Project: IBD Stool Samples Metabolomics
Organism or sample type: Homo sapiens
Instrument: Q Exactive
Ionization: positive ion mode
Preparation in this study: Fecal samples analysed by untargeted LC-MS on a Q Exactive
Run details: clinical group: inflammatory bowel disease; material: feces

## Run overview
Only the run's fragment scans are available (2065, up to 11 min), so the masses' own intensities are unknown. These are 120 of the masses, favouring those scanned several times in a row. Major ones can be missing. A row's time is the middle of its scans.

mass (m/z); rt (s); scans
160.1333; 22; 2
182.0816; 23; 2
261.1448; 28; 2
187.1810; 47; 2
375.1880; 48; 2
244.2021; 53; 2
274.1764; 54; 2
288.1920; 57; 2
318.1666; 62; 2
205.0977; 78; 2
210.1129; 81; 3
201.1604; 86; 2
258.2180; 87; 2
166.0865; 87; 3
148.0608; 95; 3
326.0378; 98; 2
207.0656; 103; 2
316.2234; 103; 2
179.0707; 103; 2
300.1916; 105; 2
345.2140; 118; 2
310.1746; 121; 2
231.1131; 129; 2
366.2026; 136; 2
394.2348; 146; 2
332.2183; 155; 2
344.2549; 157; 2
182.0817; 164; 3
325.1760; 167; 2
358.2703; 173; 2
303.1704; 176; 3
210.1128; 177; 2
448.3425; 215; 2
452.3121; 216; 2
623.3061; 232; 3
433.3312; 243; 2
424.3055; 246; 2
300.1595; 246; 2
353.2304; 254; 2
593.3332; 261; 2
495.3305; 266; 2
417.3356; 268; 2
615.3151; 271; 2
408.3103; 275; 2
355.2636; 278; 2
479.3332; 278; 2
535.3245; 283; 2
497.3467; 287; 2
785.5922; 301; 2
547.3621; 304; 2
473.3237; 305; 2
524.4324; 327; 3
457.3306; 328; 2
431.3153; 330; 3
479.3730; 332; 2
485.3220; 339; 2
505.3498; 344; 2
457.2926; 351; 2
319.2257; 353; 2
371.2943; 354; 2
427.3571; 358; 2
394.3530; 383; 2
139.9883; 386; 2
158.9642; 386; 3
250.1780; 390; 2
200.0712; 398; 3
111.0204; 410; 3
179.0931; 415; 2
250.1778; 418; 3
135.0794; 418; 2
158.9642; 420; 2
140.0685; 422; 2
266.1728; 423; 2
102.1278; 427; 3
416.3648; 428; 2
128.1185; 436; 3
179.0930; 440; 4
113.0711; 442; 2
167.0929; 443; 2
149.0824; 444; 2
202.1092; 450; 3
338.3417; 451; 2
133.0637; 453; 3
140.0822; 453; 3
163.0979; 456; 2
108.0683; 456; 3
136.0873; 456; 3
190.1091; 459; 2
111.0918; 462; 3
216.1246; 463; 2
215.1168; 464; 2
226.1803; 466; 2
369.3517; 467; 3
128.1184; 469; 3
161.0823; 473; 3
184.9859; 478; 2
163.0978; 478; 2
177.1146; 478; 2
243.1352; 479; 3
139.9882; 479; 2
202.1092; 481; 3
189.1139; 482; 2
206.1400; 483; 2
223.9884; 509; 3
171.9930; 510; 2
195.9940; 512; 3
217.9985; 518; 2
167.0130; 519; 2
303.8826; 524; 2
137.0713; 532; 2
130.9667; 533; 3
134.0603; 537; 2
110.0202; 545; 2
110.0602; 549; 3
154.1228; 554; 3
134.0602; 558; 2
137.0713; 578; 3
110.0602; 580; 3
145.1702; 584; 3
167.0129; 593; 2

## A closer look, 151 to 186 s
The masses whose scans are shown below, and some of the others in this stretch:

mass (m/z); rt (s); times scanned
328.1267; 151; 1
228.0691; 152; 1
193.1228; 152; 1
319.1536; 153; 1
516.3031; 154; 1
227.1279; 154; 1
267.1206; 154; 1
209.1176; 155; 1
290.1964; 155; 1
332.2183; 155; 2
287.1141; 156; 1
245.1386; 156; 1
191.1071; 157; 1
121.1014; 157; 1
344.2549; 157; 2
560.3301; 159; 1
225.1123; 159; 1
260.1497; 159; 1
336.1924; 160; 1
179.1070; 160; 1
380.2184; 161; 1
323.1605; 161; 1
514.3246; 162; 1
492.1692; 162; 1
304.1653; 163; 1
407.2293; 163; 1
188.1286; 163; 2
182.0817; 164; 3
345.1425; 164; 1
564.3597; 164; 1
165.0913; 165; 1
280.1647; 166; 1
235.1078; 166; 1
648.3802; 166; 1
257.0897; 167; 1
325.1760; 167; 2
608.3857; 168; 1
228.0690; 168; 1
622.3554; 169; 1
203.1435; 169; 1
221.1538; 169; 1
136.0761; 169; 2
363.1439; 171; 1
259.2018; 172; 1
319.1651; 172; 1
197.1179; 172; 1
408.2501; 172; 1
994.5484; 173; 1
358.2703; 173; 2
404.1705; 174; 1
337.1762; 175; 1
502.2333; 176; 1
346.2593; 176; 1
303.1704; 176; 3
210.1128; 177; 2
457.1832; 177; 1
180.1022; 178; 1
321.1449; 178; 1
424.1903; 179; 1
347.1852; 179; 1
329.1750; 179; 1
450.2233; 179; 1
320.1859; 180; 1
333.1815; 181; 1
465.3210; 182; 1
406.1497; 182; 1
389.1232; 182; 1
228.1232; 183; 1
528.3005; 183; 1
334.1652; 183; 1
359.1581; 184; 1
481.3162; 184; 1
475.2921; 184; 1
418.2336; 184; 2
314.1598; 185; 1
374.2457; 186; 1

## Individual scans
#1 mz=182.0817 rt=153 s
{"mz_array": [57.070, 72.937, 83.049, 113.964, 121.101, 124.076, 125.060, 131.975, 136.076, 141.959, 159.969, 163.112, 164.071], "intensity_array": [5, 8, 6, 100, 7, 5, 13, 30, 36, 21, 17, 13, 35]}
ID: Ion formula probably C9H12NO3+. Some main peaks are unassigned, so the spectrum may be mixed.

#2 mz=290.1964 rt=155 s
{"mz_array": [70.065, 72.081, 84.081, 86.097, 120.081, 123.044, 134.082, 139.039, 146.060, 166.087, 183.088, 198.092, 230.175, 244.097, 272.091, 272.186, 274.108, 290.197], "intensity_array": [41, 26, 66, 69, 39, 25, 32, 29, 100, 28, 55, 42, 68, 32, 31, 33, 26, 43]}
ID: Ion formula probably C14H28NO5+.
Annotated peaks: 70.065 C4H8N+; 72.081 C4H10N+; 84.081 C5H10N+; 86.097 C5H12N+; 120.081 C8H10N+; 123.044 C7H7O2+; 134.082 C5H12NO3+; 139.039 C7H7O3+; 146.060 C9H8NO+; 230.175 C12H24NO3+ loss of C2H4O2; 272.186 C14H26NO4+ loss of H2O; 290.197 C14H28NO5+ precursor

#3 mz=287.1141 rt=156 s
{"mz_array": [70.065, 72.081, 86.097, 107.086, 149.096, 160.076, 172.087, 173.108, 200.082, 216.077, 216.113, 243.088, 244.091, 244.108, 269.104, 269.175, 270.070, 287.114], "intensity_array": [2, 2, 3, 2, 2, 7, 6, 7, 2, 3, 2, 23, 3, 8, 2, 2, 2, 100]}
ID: Tentatively 10-(2-hydroxyethyl)-7,8-dimethylbenzo[g]pteridine-2,4-dione, Cc1cc2nc3c(=O)[nH]c(=O)nc-3n(CCO)c2cc1C (C14H14N4O3, [M+H]+). Likely class: Pteridines and derivatives.
Candidates for C14H14N4O3 [M+H]+, with the chance of each: 10-(2-hydroxyethyl)-7,8-dimethylbenzo[g]pteridine-2,4-dione, Cc1cc2nc3c(=O)[nH]c(=O)nc-3n(CCO)c2cc1C, p=0.69; none of these, p=0.31
Annotated peaks: 70.065 C4H8N+; 72.081 C4H10N+; 107.086 C8H11+; 149.096 C10H13O+; 160.076 C10H10NO+; 172.087 C10H10N3+; 173.108 C11H13N2+; 200.082 C11H10N3O+ loss of C3H5NO2; 216.077 C11H10N3O2+ loss of C3H5NO; 216.113 C12H14N3O+ loss of C2HNO2; 243.088 C12H11N4O2+ loss of C2H4O; 244.108 C13H14N3O2+ loss of HNCO; 269.104 C14H13N4O2+ loss of H2O; 287.114 C14H15N4O3+ precursor

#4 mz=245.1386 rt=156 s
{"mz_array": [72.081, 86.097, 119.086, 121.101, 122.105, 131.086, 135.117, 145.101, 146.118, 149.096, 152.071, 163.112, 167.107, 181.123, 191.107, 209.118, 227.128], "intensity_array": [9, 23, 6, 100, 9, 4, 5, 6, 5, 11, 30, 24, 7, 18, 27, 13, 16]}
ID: Mass differences fit H2O to 227.128, 2 H2O to 209.118, 3 H2O to 191.107, CH2O2 + H2O to 181.123. Low-mass fragments fit 121.101 C9H13+, 86.097 C5H12N+, 72.081 C4H10N+. No confident formula. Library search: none.

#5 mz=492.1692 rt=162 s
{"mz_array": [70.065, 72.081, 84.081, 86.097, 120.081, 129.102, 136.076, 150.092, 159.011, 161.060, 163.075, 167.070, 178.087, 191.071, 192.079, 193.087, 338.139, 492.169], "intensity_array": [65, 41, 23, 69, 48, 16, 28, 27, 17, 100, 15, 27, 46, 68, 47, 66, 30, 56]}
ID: Low-mass fragments fit 150.092 C9H12NO+, 136.076 C8H10NO+, 129.102 C6H13N2O+, 120.081 C8H10N+, 86.097 C5H12N+, 84.081 C5H10N+, 72.081 C4H10N+, 70.065 C4H8N+. Formula candidates: C24H30NO8S+, score 0.44. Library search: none.

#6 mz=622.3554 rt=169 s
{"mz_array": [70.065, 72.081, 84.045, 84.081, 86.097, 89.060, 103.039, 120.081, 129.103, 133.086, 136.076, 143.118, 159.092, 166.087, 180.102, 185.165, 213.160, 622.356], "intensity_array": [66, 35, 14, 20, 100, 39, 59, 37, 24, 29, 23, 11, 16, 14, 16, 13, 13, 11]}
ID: Formula candidates: C28H52N3O12+, score 0.75. Under C28H52N3O12+: assigned product ions: 213.160 C11H21N2O2+, 185.165 C10H21N2O+, 180.102 C10H14NO2+, 166.087 C9H12NO2+, 159.092 C10H11N2+, 143.118 C7H15N2O+, 136.076 C8H10NO+, 133.086 C6H13O3+, 129.103 C6H13N2O+, 120.081 C8H10N+, 103.039 C4H7O3+, 89.060 C4H9O2+, 86.097 C5H12N+, 84.081 C5H10N+, 84.045 C4H6NO+, 72.081 C4H10N+, 70.065 C4H8N+. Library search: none.

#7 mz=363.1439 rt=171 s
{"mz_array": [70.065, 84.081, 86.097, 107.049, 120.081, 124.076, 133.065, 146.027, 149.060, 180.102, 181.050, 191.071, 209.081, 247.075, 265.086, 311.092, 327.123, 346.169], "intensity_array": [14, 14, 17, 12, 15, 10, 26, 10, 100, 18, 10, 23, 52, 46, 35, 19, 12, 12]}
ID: Mass differences fit 2 H2O to 327.123. Low-mass fragments fit 124.076 C7H10NO+, 120.081 C8H10N+, 107.049 C7H7O+, 86.097 C5H12N+, 84.081 C5H10N+, 70.065 C4H8N+. No confident formula. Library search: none.

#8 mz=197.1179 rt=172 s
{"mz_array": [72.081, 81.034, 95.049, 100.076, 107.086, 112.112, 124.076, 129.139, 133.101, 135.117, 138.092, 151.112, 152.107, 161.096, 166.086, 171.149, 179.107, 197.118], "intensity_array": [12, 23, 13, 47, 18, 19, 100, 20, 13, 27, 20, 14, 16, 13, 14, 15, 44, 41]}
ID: The ion is C11H17O3+. Some main peaks are unassigned, so the spectrum may be mixed.

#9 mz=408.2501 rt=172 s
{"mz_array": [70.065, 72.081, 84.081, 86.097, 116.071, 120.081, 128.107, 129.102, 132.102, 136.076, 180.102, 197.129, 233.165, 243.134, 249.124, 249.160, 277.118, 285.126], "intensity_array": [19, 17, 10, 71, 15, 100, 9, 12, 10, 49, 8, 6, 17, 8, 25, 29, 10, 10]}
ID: [M+H]+ of C21H33N3O5; a weak lead is Tyr-Leu-Ile, CCC(C)C(NC(=O)C(CC(C)C)NC(=O)C(N)Cc1ccc(O)cc1)C(=O)O or something close to it.
Annotated peaks: 70.065 C4H8N+; 72.081 C4H10N+; 84.081 C5H10N+; 86.097 C5H12N+; 116.071 C5H10NO2+; 120.081 C8H10N+; 128.107 C7H14NO+; 129.102 C6H13N2O+; 132.102 C6H14NO2+; 136.076 C8H10NO+; 180.102 C10H14NO2+; 197.129 C10H17N2O2+; 233.165 C14H21N2O+; 243.134 C11H19N2O4+; 249.124 C13H17N2O3+; 249.160 C14H21N2O2+; 277.118 C14H17N2O4+

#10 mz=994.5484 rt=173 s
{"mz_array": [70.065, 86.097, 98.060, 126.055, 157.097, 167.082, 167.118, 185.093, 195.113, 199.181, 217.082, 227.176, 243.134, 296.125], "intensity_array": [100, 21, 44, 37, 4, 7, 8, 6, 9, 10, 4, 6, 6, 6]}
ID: Low-mass fragments fit 167.118 C9H15N2O+, 167.082 C8H11N2O2+, 126.055 C6H8NO2+, 98.060 C5H8NO+, 86.097 C5H12N+, 70.065 C4H8N+. No confident formula. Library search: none.

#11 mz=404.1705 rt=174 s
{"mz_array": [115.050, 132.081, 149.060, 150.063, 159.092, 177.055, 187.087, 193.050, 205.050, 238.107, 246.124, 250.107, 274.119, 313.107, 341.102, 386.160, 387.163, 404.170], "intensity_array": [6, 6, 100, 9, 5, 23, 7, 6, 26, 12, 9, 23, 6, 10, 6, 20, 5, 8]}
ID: The ion is C21H26NO7+.
Annotated peaks: 132.081 C9H10N+; 149.060 C9H9O2+; 177.055 C10H9O3+; 193.050 C10H9O4+; 205.050 C11H9O4+; 238.107 C12H16NO4+; 250.107 C13H16NO4+; 313.107 C18H17O5+ loss of C3H9NO2; 341.102 C19H17O6+; 386.160 C21H24NO6+ loss of H2O; 404.170 C21H26NO7+ precursor

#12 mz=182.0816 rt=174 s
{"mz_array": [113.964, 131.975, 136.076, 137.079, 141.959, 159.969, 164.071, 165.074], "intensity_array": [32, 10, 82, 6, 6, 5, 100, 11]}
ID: C9H12NO3+; most likely C9H11NO3 as [M+H]+. No structure assigned.
Annotated peaks: 136.076 C8H10NO+ loss of CH2O2; 164.071 C9H10NO2+ loss of H2O

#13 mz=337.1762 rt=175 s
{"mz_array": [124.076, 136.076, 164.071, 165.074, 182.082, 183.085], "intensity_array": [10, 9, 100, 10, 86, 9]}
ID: C17H25N2O5+; most likely C17H24N2O5 as [M+H]+. No structure assigned. This scan alone may not settle the call.
Annotated peaks: 124.076 C7H10NO+; 136.076 C8H10NO+; 164.071 C9H10NO2+; 182.082 C9H12NO3+

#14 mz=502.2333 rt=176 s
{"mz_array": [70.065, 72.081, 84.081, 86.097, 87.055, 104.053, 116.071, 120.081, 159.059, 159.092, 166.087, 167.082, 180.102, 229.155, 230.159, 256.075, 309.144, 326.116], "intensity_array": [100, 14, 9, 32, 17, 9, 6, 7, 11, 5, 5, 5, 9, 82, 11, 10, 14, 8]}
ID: C21H36N5O7S+; most likely C21H35N5O7S as [M+H]+. No structure assigned. Likely class: Polypeptides.
Annotated peaks: 70.065 C4H8N+; 72.081 C4H10N+; 84.081 C5H10N+; 86.097 C5H12N+; 87.055 C3H7N2O+; 104.053 C4H10NS+; 116.071 C5H10NO2+; 120.081 C8H10N+; 159.059 C6H11N2OS+; 159.092 C10H11N2+; 166.087 C9H12NO2+; 167.082 C8H11N2O2+; 180.102 C10H14NO2+; 229.155 C11H21N2O3+; 309.144 C15H21N2O5+; 326.116 C14H20N3O4S+

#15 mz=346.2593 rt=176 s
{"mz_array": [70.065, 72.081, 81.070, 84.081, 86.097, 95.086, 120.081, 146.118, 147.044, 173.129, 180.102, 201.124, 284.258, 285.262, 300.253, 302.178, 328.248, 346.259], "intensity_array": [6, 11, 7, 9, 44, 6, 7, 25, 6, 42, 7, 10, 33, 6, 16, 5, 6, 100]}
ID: Ion formula probably C18H36NO5+.
Annotated peaks: 70.065 C4H8N+; 72.081 C4H10N+; 81.070 C6H9+; 84.081 C5H10N+; 86.097 C5H12N+; 95.086 C7H11+; 120.081 C8H10N+; 146.118 C7H16NO2+; 147.044 C9H7O2+; 180.102 C10H14NO2+; 284.258 C17H34NO2+ loss of CH2O3; 300.253 C17H34NO3+ loss of CH2O2; 328.248 C18H34NO4+ loss of H2O; 346.259 C18H36NO5+ precursor

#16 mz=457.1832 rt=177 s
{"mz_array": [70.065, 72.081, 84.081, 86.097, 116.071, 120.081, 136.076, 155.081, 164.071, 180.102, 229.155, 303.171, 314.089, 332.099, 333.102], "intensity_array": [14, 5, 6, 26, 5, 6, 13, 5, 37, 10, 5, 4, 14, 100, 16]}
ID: Low-mass fragments fit 136.076 C8H10NO+, 120.081 C8H10N+, 116.071 C5H10NO2+, 86.097 C5H12N+, 84.081 C5H10N+, 70.065 C4H8N+. Formula candidates: C21H33N2O5S2+, score 0.13. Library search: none.

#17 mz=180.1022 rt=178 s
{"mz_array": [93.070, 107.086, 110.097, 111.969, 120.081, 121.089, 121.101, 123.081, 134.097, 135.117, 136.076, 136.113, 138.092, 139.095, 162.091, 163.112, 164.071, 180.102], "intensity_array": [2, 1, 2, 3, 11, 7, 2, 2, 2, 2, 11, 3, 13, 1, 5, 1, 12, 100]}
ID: The ion is C10H14NO2+. This scan alone may not settle the call.
Annotated peaks: 93.070 C7H9+ loss of C3H5NO2; 107.086 C8H11+ loss of C2H3NO2; 110.097 C7H12N+ loss of C3H2O2; 120.081 C8H10N+ loss of C2H4O2; 121.089 C8H11N+•; 121.101 C9H13+ loss of CHNO2; 123.081 C8H11O+ loss of C2H3NO; 134.097 C9H12N+ loss of CH2O2; 136.076 C8H10NO+ loss of C2H4O; 136.113 C9H14N+ loss of CO2; 138.092 C8H12NO+ loss of C2H2O; 162.091 C10H12NO+ loss of H2O; 164.071 C9H10NO2+ loss of CH4; 180.102 C10H14NO2+ precursor

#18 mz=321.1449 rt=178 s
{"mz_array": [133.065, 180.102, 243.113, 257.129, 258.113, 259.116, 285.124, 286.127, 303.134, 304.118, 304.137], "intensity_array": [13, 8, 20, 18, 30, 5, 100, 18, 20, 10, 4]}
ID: C16H21N2O5+; most likely C16H20N2O5 as [M+H]+. No structure assigned.
Annotated peaks: 133.065 C9H9O+; 180.102 C10H14NO2+; 243.113 C14H15N2O2+ loss of C2H6O3; 257.129 C15H17N2O2+ loss of CH2O2 + H2O; 258.113 C15H16NO3+ loss of CH5NO2; 285.124 C16H17N2O3+ loss of 2 H2O; 303.134 C16H19N2O4+ loss of H2O; 304.118 C16H18NO5+ loss of NH3

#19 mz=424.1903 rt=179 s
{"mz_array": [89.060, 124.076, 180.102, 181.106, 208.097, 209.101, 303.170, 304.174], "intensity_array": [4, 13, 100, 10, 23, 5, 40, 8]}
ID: Ion formula probably C20H30N3O5S+. Another ion of the same compound would help confirm this.
Annotated peaks: 124.076 C7H10NO+; 180.102 C10H14NO2+; 208.097 C11H14NO3+; 303.170 C17H23N2O3+

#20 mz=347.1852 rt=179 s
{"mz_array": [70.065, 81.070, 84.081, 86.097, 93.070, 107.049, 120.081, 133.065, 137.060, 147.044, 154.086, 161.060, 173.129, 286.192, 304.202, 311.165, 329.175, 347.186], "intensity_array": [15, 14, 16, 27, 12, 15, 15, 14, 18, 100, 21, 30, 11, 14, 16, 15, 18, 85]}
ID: Mass differences fit H2O to 329.175, 2 H2O to 311.165. Low-mass fragments fit 173.129 C8H17N2O2+, 154.086 C8H12NO2+, 137.060 C8H9O2+, 120.081 C8H10N+, 107.049 C7H7O+, 93.070 C7H9+, 86.097 C5H12N+, 84.081 C5H10N+, 81.070 C6H9+, 70.065 C4H8N+. No confident formula. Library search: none.

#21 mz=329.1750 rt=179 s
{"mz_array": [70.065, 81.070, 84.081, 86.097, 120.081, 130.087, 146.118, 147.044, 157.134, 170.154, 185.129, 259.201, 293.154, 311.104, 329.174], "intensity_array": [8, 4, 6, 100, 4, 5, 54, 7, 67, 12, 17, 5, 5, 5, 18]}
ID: Low-mass fragments fit 170.154 C10H20NO+, 157.134 C8H17N2O+, 146.118 C7H16NO2+, 130.087 C6H12NO2+, 86.097 C5H12N+, 84.081 C5H10N+, 70.065 C4H8N+. No confident formula. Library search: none.

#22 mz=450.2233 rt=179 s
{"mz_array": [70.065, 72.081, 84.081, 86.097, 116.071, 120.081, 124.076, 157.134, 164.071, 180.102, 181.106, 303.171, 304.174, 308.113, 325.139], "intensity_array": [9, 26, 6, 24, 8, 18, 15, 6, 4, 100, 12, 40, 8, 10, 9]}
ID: Formula candidates: C22H32N3O7+, score 0.60. If right, neutral C22H31N3O7, [M+H]+. Under C22H32N3O7+: fragments: 325.139 C15H21N2O6+, 308.113 C15H18NO6+, 303.171 C17H23N2O3+, 180.102 C10H14NO2+, 164.071 C9H10NO2+, 157.134 C8H17N2O+, 124.076 C7H10NO+, 120.081 C8H10N+, 116.071 C5H10NO2+, 86.097 C5H12N+, 84.081 C5H10N+, 72.081 C4H10N+, 70.065 C4H8N+. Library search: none.

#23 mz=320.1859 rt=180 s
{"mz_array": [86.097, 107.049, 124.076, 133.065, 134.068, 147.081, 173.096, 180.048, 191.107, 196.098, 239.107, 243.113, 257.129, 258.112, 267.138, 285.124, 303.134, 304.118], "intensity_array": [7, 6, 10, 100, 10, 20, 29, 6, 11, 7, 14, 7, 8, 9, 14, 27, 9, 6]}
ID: C18H26NO4+; most likely C18H22O4 as [M+NH4]+. No structure assigned.
Annotated peaks: 107.049 C7H7O+; 133.065 C9H9O+; 147.081 C10H11O+; 173.096 C12H13O+; 191.107 C12H15O2+; 196.098 C10H14NO3+; 239.107 C16H15O2+; 258.112 C15H16NO3+; 267.138 C18H19O2+ loss of 2 H2O + NH3

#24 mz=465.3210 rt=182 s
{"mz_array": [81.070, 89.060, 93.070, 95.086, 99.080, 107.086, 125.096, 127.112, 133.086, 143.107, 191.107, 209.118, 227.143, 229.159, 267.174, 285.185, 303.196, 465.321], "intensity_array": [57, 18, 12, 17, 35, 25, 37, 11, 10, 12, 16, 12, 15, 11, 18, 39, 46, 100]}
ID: Low-mass fragments fit 143.107 C8H15O2+, 133.086 C6H13O3+, 127.112 C8H15O+, 125.096 C8H13O+, 107.086 C8H11+, 99.080 C6H11O+, 95.086 C7H11+, 93.070 C7H9+, 89.060 C4H9O2+, 81.070 C6H9+. No confident formula. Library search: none.

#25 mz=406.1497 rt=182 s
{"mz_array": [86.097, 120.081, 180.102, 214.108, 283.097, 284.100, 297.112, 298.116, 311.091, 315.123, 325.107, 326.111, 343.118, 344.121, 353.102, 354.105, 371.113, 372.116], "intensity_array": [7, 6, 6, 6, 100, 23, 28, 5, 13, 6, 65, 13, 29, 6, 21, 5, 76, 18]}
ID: C20H24NO8+; most likely C20H20O8 as [M+NH4]+. No structure assigned.
Annotated peaks: 180.102 C10H14NO2+; 214.108 C10H16NO4+; 283.097 C17H15O4+; 297.112 C18H17O4+; 311.091 C18H15O5+; 315.123 C18H19O5+ loss of C2H5NO3; 325.107 C19H17O5+; 343.118 C19H19O6+ loss of CH5NO2; 353.102 C20H17O6+ loss of 2 H2O + NH3; 371.113 C20H19O7+ loss of H2O + NH3

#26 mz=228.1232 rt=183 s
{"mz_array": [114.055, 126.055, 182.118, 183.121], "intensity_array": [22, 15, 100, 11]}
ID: C11H18NO4+; most likely C11H17NO4 as [M+H]+. No structure assigned. Likely class: Carboxylic acids and derivatives.
Candidates for C11H17NO4 [M+H]+, with the chance of each: 2-(2,6-dioxopiperidin-1-yl)-4-methylpentanoic acid, CC(C)CC(C(=O)O)N1C(=O)CCCC1=O, p=0.15; 2-(2,6-dioxopiperidin-1-yl)-3-methylpentanoic acid, CCC(C)C(C(=O)O)N1C(=O)CCCC1=O, p=0.14; 2-(2,6-dioxopiperidin-1-yl)hexanoic acid, CCCCC(C(=O)O)N1C(=O)CCCC1=O, p=0.08; none of these, p=0.63
Annotated peaks: 114.055 C5H8NO2+; 126.055 C6H8NO2+; 182.118 C10H16NO2+ loss of CH2O2

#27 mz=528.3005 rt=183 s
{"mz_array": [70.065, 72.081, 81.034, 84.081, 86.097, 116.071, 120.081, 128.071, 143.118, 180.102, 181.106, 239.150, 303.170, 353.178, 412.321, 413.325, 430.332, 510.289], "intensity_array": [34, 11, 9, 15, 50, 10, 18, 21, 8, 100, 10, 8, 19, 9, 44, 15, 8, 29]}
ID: C27H46NO7S+; most likely C27H45NO7S as [M+H]+. No structure assigned. Likely class: Steroids and steroid derivatives. This scan alone may not settle the call.
Annotated peaks: 70.065 C4H8N+; 72.081 C4H10N+; 81.034 C5H5O+; 84.081 C5H10N+; 86.097 C5H12N+; 116.071 C5H10NO2+; 120.081 C8H10N+; 128.071 C6H10NO2+; 180.102 C10H14NO2+; 239.150 C10H23O6+; 353.178 C19H29O4S+; 430.332 C27H44NO3+ loss of H2O4S; 510.289 C27H44NO6S+ loss of H2O

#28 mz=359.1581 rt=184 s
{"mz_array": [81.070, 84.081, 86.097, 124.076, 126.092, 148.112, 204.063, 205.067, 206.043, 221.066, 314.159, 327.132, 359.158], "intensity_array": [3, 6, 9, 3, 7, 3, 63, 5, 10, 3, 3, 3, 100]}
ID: Ion formula probably C17H24N2NaO5+.
Annotated peaks: 81.070 C6H9+; 84.081 C5H10N+; 86.097 C5H12N+; 124.076 C7H10NO+; 126.092 C7H12NO+; 148.112 C10H14N+; 204.063 C9H11NNaO3+; 206.043 C8H9NNaO4+; 327.132 C16H20N2NaO4+ loss of CH4O; 359.158 C17H24N2NaO5+ precursor

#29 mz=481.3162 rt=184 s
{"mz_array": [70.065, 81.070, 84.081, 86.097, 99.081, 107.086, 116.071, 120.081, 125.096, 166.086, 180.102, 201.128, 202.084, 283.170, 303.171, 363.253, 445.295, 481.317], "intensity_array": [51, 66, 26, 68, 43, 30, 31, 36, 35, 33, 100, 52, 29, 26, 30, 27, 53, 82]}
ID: Mass differences fit 2 H2O to 445.295. Low-mass fragments fit 125.096 C8H13O+, 120.081 C8H10N+, 116.071 C5H10NO2+, 107.086 C8H11+, 99.081 C6H11O+, 86.097 C5H12N+, 84.081 C5H10N+, 81.070 C6H9+, 70.065 C4H8N+. No confident formula. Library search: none.

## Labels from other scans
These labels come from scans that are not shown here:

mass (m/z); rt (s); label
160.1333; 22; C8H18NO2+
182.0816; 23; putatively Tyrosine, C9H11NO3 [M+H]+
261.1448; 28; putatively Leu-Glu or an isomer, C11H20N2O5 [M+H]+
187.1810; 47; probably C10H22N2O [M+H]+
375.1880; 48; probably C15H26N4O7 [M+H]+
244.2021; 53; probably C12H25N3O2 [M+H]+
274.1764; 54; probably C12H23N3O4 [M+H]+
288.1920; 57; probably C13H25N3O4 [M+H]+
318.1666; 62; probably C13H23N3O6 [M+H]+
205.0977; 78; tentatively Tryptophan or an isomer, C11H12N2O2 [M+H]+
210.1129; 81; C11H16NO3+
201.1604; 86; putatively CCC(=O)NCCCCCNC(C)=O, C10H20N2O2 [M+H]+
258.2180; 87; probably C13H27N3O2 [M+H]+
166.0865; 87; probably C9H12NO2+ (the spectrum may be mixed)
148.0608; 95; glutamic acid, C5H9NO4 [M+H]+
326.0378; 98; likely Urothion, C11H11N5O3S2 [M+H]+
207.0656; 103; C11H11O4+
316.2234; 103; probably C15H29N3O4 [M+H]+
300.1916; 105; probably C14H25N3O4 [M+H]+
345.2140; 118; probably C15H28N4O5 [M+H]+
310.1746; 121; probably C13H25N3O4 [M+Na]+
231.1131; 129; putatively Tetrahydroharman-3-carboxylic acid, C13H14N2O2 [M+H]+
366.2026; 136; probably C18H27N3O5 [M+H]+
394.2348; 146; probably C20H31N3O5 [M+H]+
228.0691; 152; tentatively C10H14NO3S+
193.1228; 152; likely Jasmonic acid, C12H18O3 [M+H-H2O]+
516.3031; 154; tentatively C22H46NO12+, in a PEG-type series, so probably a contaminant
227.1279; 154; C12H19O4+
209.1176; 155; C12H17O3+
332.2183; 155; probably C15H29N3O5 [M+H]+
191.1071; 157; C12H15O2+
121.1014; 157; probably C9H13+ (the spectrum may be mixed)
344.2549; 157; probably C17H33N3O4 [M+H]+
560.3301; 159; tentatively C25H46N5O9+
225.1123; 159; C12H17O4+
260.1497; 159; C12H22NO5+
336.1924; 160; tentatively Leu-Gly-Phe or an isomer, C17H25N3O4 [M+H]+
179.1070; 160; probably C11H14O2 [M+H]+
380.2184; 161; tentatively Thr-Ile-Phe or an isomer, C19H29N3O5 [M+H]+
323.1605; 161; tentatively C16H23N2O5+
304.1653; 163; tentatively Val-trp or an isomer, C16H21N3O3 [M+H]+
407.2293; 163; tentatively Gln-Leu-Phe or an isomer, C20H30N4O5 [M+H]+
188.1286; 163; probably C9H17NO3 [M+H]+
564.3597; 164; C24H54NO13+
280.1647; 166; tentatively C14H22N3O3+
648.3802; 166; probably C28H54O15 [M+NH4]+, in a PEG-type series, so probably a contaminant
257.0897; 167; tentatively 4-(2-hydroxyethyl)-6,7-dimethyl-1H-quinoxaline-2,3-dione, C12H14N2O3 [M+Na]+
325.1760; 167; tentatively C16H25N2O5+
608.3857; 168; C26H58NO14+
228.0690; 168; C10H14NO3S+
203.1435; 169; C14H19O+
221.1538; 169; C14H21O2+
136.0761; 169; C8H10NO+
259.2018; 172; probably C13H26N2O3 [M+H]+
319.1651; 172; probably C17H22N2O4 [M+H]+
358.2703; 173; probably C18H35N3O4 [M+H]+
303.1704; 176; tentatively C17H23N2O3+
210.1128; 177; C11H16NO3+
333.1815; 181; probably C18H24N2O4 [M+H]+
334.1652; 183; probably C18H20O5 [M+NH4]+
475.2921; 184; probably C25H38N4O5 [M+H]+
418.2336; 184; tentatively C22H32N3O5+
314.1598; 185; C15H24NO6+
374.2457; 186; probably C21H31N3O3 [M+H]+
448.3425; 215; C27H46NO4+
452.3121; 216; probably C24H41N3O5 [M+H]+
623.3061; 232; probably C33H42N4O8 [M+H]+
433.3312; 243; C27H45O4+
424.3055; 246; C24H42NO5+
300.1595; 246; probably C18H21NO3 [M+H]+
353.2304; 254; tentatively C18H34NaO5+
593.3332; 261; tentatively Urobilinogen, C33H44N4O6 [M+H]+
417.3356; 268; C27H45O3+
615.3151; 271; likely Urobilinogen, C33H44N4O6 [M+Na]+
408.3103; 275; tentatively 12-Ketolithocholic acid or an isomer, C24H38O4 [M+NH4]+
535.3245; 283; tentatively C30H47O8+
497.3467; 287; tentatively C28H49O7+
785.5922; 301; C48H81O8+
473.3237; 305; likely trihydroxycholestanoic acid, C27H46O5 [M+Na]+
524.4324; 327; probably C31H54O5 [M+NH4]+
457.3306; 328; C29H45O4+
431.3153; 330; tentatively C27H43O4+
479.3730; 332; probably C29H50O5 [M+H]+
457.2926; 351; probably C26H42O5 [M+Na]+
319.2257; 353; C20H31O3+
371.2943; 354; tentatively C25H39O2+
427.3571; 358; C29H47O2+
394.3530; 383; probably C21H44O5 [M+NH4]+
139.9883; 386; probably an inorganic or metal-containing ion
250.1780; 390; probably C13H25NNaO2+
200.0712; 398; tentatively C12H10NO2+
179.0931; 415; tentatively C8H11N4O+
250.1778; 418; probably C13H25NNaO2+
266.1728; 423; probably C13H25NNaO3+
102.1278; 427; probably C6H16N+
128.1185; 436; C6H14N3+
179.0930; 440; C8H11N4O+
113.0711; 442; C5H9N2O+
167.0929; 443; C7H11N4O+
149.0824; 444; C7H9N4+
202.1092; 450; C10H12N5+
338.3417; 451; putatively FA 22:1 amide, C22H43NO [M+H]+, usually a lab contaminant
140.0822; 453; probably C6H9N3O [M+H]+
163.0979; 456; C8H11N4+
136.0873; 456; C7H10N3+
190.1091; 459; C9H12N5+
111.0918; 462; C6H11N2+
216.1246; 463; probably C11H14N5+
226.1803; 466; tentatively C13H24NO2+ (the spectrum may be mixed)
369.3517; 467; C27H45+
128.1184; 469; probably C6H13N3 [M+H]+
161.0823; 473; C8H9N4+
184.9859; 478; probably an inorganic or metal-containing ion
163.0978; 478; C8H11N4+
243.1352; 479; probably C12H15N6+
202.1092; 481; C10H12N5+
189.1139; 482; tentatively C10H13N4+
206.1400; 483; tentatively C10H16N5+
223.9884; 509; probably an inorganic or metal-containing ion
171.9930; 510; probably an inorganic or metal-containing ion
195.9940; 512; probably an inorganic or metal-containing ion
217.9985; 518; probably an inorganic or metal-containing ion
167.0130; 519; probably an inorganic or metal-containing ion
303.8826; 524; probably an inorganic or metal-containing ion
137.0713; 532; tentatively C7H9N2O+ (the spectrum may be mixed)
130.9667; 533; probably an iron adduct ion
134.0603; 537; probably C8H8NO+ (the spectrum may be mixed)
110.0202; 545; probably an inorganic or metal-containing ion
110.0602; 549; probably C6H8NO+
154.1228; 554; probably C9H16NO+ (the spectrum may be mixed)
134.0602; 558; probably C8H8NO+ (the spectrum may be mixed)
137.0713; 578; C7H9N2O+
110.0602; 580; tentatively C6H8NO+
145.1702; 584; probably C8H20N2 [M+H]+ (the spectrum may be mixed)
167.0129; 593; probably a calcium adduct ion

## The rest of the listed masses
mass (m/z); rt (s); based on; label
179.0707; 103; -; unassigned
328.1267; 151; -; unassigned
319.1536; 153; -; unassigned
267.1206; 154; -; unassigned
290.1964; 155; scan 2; tentatively C14H28NO5+
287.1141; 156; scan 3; tentatively 10-(2-hydroxyethyl)-7,8-dimethylbenzo[g]pteridine-2,4-dione, C14H14N4O3 [M+H]+
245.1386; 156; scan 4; unassigned
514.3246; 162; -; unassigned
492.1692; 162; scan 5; unassigned
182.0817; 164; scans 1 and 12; probably C9H11NO3 [M+H]+
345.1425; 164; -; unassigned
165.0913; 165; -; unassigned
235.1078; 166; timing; probably [M+H]+ of the molecule that gives 257.0897 (C12H14N2O3)
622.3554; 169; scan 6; unassigned
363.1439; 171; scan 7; unassigned
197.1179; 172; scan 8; probably C11H17O3+ (the spectrum may be mixed)
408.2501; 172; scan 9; tentatively Tyr-Leu-Ile or an isomer, C21H33N3O5 [M+H]+
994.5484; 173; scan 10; unassigned
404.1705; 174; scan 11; C21H26NO7+
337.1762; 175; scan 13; probably C17H24N2O5 [M+H]+
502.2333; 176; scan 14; probably C21H35N5O7S [M+H]+
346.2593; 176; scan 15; tentatively C18H36NO5+
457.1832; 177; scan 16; unassigned
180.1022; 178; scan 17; probably C10H14NO2+
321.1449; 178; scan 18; probably C16H20N2O5 [M+H]+
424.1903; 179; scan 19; tentatively C20H30N3O5S+
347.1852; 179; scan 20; unassigned
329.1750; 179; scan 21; unassigned
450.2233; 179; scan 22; unassigned
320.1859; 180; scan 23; probably C18H22O4 [M+NH4]+
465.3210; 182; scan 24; unassigned
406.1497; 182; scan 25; probably C20H20O8 [M+NH4]+
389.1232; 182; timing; probably [M+H]+ of the molecule that gives 406.1497 (C20H20O8)
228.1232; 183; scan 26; probably C11H17NO4 [M+H]+
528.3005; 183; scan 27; probably C27H45NO7S [M+H]+
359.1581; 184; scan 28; tentatively C17H24N2NaO5+
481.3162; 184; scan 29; unassigned
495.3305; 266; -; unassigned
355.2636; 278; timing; probably [M+H-2H2O]+ of the molecule that gives 408.3103 (tentatively 12-Ketolithocholic acid or an isomer)
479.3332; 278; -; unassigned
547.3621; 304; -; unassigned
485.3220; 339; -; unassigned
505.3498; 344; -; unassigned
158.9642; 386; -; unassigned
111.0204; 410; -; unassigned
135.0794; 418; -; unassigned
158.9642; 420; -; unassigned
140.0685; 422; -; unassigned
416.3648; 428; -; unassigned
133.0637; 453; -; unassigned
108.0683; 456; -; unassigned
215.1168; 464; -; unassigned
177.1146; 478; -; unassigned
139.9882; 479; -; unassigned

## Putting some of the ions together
- At 167 s, 2 masses probably come from one molecule, tentatively 4-(2-hydroxyethyl)-6,7-dimethyl-1H-quinoxaline-2,3-dione (C12H14N2O3): 257.0897 [M+Na]+ and 235.1078 [M+H]+.
- At 182 s, 2 masses probably come from one molecule, C20H20O8: 406.1497 [M+NH4]+ and 389.1232 [M+H]+.
- At 275 s, 2 masses probably come from one molecule, tentatively 12-Ketolithocholic acid or an isomer (C24H38O4): 408.3103 [M+NH4]+ and 355.2636 [M+H-2H2O]+.